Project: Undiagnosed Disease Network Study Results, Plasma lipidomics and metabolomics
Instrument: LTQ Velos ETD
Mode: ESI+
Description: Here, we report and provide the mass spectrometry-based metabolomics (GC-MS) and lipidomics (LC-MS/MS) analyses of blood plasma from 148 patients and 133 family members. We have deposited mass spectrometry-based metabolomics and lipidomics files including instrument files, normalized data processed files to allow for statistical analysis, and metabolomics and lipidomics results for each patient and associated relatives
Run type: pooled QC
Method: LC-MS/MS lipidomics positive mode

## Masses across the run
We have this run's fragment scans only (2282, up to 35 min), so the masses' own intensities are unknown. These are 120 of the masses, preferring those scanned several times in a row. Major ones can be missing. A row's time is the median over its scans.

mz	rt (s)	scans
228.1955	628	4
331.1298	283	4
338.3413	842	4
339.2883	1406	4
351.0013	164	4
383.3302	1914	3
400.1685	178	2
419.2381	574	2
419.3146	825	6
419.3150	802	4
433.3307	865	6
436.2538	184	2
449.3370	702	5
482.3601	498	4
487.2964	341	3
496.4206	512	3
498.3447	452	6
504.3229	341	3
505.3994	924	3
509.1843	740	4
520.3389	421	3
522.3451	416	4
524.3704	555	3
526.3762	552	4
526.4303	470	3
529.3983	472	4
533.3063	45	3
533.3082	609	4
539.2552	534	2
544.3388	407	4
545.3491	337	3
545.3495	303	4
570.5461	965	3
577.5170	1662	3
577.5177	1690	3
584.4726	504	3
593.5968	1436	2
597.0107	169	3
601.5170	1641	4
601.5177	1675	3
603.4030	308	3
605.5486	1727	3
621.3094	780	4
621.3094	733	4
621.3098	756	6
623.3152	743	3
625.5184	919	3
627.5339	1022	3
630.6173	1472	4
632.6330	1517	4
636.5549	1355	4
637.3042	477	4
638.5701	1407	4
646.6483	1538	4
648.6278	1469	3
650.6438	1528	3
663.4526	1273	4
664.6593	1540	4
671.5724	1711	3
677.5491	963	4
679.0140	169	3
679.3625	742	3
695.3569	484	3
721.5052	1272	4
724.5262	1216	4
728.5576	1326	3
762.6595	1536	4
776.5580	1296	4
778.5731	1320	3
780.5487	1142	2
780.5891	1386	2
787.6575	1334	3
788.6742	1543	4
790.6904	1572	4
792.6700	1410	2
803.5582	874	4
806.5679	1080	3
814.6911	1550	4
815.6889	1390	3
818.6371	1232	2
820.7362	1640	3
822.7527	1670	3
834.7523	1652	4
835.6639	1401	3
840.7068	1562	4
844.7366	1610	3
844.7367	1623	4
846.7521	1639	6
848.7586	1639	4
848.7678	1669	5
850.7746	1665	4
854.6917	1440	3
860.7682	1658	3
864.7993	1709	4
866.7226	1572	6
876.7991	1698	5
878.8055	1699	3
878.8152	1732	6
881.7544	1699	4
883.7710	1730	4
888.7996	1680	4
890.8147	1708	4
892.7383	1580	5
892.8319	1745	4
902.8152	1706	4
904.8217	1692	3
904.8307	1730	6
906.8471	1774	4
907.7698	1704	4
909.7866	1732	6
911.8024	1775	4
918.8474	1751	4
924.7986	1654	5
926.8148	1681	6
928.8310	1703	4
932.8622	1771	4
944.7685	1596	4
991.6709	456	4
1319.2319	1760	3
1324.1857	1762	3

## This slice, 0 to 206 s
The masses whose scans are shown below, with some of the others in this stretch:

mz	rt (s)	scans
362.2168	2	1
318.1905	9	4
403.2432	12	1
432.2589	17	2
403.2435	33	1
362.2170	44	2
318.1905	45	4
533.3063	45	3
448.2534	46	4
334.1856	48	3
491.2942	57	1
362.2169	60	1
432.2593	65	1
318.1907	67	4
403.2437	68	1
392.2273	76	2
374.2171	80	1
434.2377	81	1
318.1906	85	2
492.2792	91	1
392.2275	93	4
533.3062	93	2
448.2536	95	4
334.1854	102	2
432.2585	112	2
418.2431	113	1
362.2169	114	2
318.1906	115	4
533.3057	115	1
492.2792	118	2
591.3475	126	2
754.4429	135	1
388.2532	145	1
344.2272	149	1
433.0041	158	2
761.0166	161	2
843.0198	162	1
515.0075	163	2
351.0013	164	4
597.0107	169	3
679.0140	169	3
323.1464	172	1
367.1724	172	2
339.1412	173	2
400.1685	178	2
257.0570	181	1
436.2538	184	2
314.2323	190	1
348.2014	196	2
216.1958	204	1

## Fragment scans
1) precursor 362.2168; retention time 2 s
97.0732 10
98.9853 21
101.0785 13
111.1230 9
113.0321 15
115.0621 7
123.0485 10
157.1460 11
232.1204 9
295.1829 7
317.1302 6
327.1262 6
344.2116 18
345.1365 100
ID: The ion is C17H32NO7+. This scan alone may not settle the call. Some main peaks are unassigned, so the spectrum may be mixed.

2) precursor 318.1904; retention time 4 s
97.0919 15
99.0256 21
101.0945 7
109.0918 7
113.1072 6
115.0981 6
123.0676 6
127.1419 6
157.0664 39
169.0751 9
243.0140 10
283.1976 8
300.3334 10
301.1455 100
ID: The ion is C15H28NO6+. This scan alone may not settle the call. Some main peaks are unassigned, so the spectrum may be mixed.

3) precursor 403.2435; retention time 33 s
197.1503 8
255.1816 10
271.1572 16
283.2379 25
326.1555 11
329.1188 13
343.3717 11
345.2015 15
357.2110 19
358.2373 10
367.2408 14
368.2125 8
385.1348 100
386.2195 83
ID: Ion formula probably C22H36NaO5+. This scan alone may not settle the call.

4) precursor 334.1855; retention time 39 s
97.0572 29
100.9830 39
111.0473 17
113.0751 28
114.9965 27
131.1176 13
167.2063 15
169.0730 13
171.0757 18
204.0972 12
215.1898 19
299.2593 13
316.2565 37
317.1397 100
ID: Ion formula probably C15H28NO7+. This scan alone may not settle the call. Some main peaks are unassigned, so the spectrum may be mixed.

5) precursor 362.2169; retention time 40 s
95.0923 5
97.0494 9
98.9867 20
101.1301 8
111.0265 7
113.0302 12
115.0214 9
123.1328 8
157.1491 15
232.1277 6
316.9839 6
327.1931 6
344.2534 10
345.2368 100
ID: The ion is C17H32NO7+. This scan alone may not settle the call. Some main peaks are unassigned, so the spectrum may be mixed.

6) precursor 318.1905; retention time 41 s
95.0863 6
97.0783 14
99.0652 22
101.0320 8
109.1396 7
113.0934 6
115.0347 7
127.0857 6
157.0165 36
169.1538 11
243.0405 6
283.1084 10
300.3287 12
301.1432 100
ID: The ion is C15H28NO6+. This scan alone may not settle the call. Some main peaks are unassigned, so the spectrum may be mixed.

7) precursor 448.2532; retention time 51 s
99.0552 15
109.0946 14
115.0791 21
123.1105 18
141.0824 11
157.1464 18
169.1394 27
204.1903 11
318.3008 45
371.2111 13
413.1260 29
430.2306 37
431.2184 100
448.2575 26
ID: Low-mass fragments fit 99.0552 C4H7N2O+. No confident formula. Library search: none.

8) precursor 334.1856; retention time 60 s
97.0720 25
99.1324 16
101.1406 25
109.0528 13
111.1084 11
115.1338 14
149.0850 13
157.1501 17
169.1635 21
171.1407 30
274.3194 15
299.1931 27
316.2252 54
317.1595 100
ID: Mass differences fit NH3 to 317.1595. No confident formula. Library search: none.

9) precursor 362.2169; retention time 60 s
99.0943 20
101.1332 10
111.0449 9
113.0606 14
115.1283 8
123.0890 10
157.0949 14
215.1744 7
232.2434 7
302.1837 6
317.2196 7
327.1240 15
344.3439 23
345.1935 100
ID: The ion is C17H32NO7+. This scan alone may not settle the call.

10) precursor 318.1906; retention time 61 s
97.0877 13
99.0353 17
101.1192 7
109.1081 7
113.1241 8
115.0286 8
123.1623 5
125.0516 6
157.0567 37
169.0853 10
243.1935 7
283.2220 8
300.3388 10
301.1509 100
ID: The ion is C15H28NO6+. This scan alone may not settle the call.

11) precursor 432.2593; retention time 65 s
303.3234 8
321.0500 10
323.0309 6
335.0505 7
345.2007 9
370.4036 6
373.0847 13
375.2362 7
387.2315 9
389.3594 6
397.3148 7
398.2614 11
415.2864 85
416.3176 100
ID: Ion formula probably C22H34N5O4+. This scan alone may not settle the call. Some main peaks are unassigned, so the spectrum may be mixed.

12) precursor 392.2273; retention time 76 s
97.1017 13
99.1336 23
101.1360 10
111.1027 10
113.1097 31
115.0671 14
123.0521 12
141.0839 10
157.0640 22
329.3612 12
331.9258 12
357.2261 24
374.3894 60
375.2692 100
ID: Low-mass fragments fit 97.1017 C7H13+. No confident formula. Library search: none.

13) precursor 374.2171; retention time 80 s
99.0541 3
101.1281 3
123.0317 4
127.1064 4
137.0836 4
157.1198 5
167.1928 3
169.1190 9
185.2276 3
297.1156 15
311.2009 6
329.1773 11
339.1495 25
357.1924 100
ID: Mass differences fit NH3 to 357.1924. Tentative formulas, best first: C19H36NO2S2+, score 0.09. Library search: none.

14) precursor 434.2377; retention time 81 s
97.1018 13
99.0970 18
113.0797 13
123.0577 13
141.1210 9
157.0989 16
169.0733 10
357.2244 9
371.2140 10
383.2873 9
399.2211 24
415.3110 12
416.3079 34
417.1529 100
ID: Ion formula probably C20H36NO9+. This scan alone may not settle the call. Some main peaks are unassigned, so the spectrum may be mixed.

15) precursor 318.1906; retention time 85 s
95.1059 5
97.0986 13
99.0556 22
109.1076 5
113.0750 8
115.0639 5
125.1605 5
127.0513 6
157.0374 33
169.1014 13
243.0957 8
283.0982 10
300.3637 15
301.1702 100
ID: The ion is C15H28NO6+. This scan alone may not settle the call. Some main peaks are unassigned, so the spectrum may be mixed.

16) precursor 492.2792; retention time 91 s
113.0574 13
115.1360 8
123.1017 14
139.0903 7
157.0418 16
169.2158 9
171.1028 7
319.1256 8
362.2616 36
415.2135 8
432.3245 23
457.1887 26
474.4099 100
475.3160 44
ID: The ion is C23H42NO10+. This scan alone may not settle the call. Some main peaks are unassigned, so the spectrum may be mixed.

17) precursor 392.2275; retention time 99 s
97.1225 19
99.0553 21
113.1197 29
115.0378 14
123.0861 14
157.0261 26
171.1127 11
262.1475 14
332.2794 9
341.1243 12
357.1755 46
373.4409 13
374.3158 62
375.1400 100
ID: Low-mass fragments fit 171.1127 C8H15N2O2+, 99.0553 C4H7N2O+. No confident formula. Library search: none.

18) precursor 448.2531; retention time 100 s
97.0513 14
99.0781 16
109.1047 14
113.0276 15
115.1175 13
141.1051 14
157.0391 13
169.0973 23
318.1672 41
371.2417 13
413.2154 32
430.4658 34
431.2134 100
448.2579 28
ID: Ion formula probably C21H38NO9+.

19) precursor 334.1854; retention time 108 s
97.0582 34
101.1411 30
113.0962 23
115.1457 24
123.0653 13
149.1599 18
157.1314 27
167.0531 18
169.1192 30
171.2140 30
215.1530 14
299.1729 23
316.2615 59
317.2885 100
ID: Low-mass fragments fit 123.0653 C4H11O4+, 113.0962 C7H13O+. No confident formula. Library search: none.

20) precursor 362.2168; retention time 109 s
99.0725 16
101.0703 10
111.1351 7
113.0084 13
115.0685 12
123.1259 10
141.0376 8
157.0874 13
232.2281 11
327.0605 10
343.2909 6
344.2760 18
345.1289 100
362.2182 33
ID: The ion is C17H32NO7+. This scan alone may not settle the call. Some main peaks are unassigned, so the spectrum may be mixed.

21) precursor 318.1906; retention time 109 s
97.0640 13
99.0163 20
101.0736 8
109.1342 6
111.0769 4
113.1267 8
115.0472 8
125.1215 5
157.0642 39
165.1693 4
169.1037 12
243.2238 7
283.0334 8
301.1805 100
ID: The ion is C15H28NO6+. This scan alone may not settle the call. Some main peaks are unassigned, so the spectrum may be mixed.

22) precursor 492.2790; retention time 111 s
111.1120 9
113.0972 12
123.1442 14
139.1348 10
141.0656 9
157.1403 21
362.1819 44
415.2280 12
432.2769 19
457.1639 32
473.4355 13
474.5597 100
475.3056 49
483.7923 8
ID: The ion is C23H42NO10+. This scan alone may not settle the call.

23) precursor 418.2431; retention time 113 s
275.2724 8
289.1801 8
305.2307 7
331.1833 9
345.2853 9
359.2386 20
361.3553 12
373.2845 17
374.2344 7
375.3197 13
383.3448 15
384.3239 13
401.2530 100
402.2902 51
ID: Ion formula probably C20H36NO8+. This scan alone may not settle the call. Some main peaks are unassigned, so the spectrum may be mixed.

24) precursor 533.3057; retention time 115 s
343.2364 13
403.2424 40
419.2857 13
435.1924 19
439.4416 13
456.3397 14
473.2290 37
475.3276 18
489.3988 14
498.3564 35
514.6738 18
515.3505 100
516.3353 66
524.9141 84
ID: Ion formula probably C28H46NaO8+. This scan alone may not settle the call. Some main peaks are unassigned, so the spectrum may be mixed.

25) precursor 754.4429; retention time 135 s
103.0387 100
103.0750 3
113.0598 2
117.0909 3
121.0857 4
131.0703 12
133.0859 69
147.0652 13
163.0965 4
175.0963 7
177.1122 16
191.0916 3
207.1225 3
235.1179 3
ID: C32H68NO18+; most likely C32H64O18 as [M+NH4]+. No structure assigned. Confidence 0.87.
Annotated peaks:
  m/z 103.0387 C4H7O3+
  m/z 131.0703 C6H11O3+
  m/z 133.0859 C6H13O3+
  m/z 147.0652 C6H11O4+
  m/z 163.0965 C7H15O4+
  m/z 175.0963 C8H15O4+
  m/z 177.1122 C8H17O4+

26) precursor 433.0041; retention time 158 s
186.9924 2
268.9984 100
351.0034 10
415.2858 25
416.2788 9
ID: Reads as salt cluster ion (C10H15O10Na6+). This scan alone may not settle the call. Confidence 0.85.

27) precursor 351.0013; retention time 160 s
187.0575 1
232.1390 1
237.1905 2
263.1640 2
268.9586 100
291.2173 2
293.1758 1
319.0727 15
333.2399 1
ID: Reads as salt cluster ion (C8H12O8Na5+). This scan alone may not settle the call. Confidence 0.86.

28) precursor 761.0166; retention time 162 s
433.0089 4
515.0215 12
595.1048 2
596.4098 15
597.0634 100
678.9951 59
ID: Reads as salt cluster ion (C18H27O18Na10+). This scan alone may not settle the call. Confidence 0.84.

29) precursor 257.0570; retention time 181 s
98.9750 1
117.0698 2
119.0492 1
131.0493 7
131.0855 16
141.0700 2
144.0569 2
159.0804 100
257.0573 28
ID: Mass differences fit H3PO4 to 159.0804. Tentative formulas, best first: C11H14O5P+, score 0.59; C12H14ClO4+, score 0.32; C13H14KO3+, score 0.09. Top candidate: [M+H]+ of C11H13O5P. Assuming C11H14O5P+: peaks explained: 159.0804 C11H11O+, 131.0855 C10H11+, 131.0493 C9H7O+. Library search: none.

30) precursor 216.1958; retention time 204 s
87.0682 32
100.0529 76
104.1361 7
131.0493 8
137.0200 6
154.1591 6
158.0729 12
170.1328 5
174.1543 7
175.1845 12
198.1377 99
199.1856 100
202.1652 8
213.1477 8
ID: Low-mass fragments fit 154.1591 C10H20N+. No confident formula. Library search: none.

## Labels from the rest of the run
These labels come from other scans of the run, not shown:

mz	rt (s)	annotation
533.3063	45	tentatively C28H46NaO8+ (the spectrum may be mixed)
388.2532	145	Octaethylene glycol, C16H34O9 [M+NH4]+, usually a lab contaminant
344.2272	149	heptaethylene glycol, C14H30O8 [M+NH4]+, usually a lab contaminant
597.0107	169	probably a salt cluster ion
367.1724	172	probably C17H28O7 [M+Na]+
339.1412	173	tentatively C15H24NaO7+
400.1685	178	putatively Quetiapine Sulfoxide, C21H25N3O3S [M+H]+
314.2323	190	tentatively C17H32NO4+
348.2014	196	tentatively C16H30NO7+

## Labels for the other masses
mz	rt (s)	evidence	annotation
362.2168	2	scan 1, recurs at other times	probably C17H32NO7+ (the spectrum may be mixed) (perhaps background, or a peak's tail)
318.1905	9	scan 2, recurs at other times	probably C15H28NO6+ (the spectrum may be mixed) (perhaps background, or a peak's tail)
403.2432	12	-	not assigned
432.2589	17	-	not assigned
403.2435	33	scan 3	tentatively C22H36NaO5+
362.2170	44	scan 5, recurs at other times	probably C17H32NO7+ (the spectrum may be mixed) (perhaps background, or a peak's tail)
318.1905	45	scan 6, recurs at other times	probably C15H28NO6+ (the spectrum may be mixed) (perhaps background, or a peak's tail)
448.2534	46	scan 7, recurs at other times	not assigned (perhaps background, or a peak's tail)
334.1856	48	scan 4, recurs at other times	tentatively C15H28NO7+ (the spectrum may be mixed) (perhaps background, or a peak's tail)
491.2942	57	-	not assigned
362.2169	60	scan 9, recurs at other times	probably C17H32NO7+ (perhaps background, or a peak's tail)
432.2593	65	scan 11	tentatively C22H34N5O4+ (the spectrum may be mixed)
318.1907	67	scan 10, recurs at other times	probably C15H28NO6+ (perhaps background, or a peak's tail)
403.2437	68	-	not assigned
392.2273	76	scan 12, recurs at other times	not assigned (perhaps background, or a peak's tail)
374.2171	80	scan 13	not assigned
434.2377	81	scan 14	tentatively C20H36NO9+ (the spectrum may be mixed)
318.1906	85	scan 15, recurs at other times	probably C15H28NO6+ (the spectrum may be mixed) (perhaps background, or a peak's tail)
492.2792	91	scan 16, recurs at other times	probably C23H42NO10+ (the spectrum may be mixed) (perhaps background, or a peak's tail)
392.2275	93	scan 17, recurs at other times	not assigned (perhaps background, or a peak's tail)
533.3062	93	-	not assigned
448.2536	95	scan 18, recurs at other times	tentatively C21H38NO9+ (perhaps background, or a peak's tail)
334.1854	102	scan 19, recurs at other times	not assigned (perhaps background, or a peak's tail)
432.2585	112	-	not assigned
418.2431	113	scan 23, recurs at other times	tentatively C20H36NO8+ (the spectrum may be mixed) (perhaps background, or a peak's tail)
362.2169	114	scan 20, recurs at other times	probably C17H32NO7+ (the spectrum may be mixed) (perhaps background, or a peak's tail)
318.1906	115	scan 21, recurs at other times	probably C15H28NO6+ (the spectrum may be mixed) (perhaps background, or a peak's tail)
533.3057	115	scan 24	tentatively C28H46NaO8+ (the spectrum may be mixed)
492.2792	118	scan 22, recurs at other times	probably C23H42NO10+ (perhaps background, or a peak's tail)
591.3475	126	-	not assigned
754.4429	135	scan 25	probably C32H64O18 [M+NH4]+
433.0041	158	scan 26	probably a salt cluster ion
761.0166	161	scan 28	probably a salt cluster ion
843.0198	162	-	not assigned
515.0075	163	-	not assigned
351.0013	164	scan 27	probably a salt cluster ion
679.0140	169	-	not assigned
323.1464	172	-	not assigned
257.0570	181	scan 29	not assigned
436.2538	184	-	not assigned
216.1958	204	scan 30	not assigned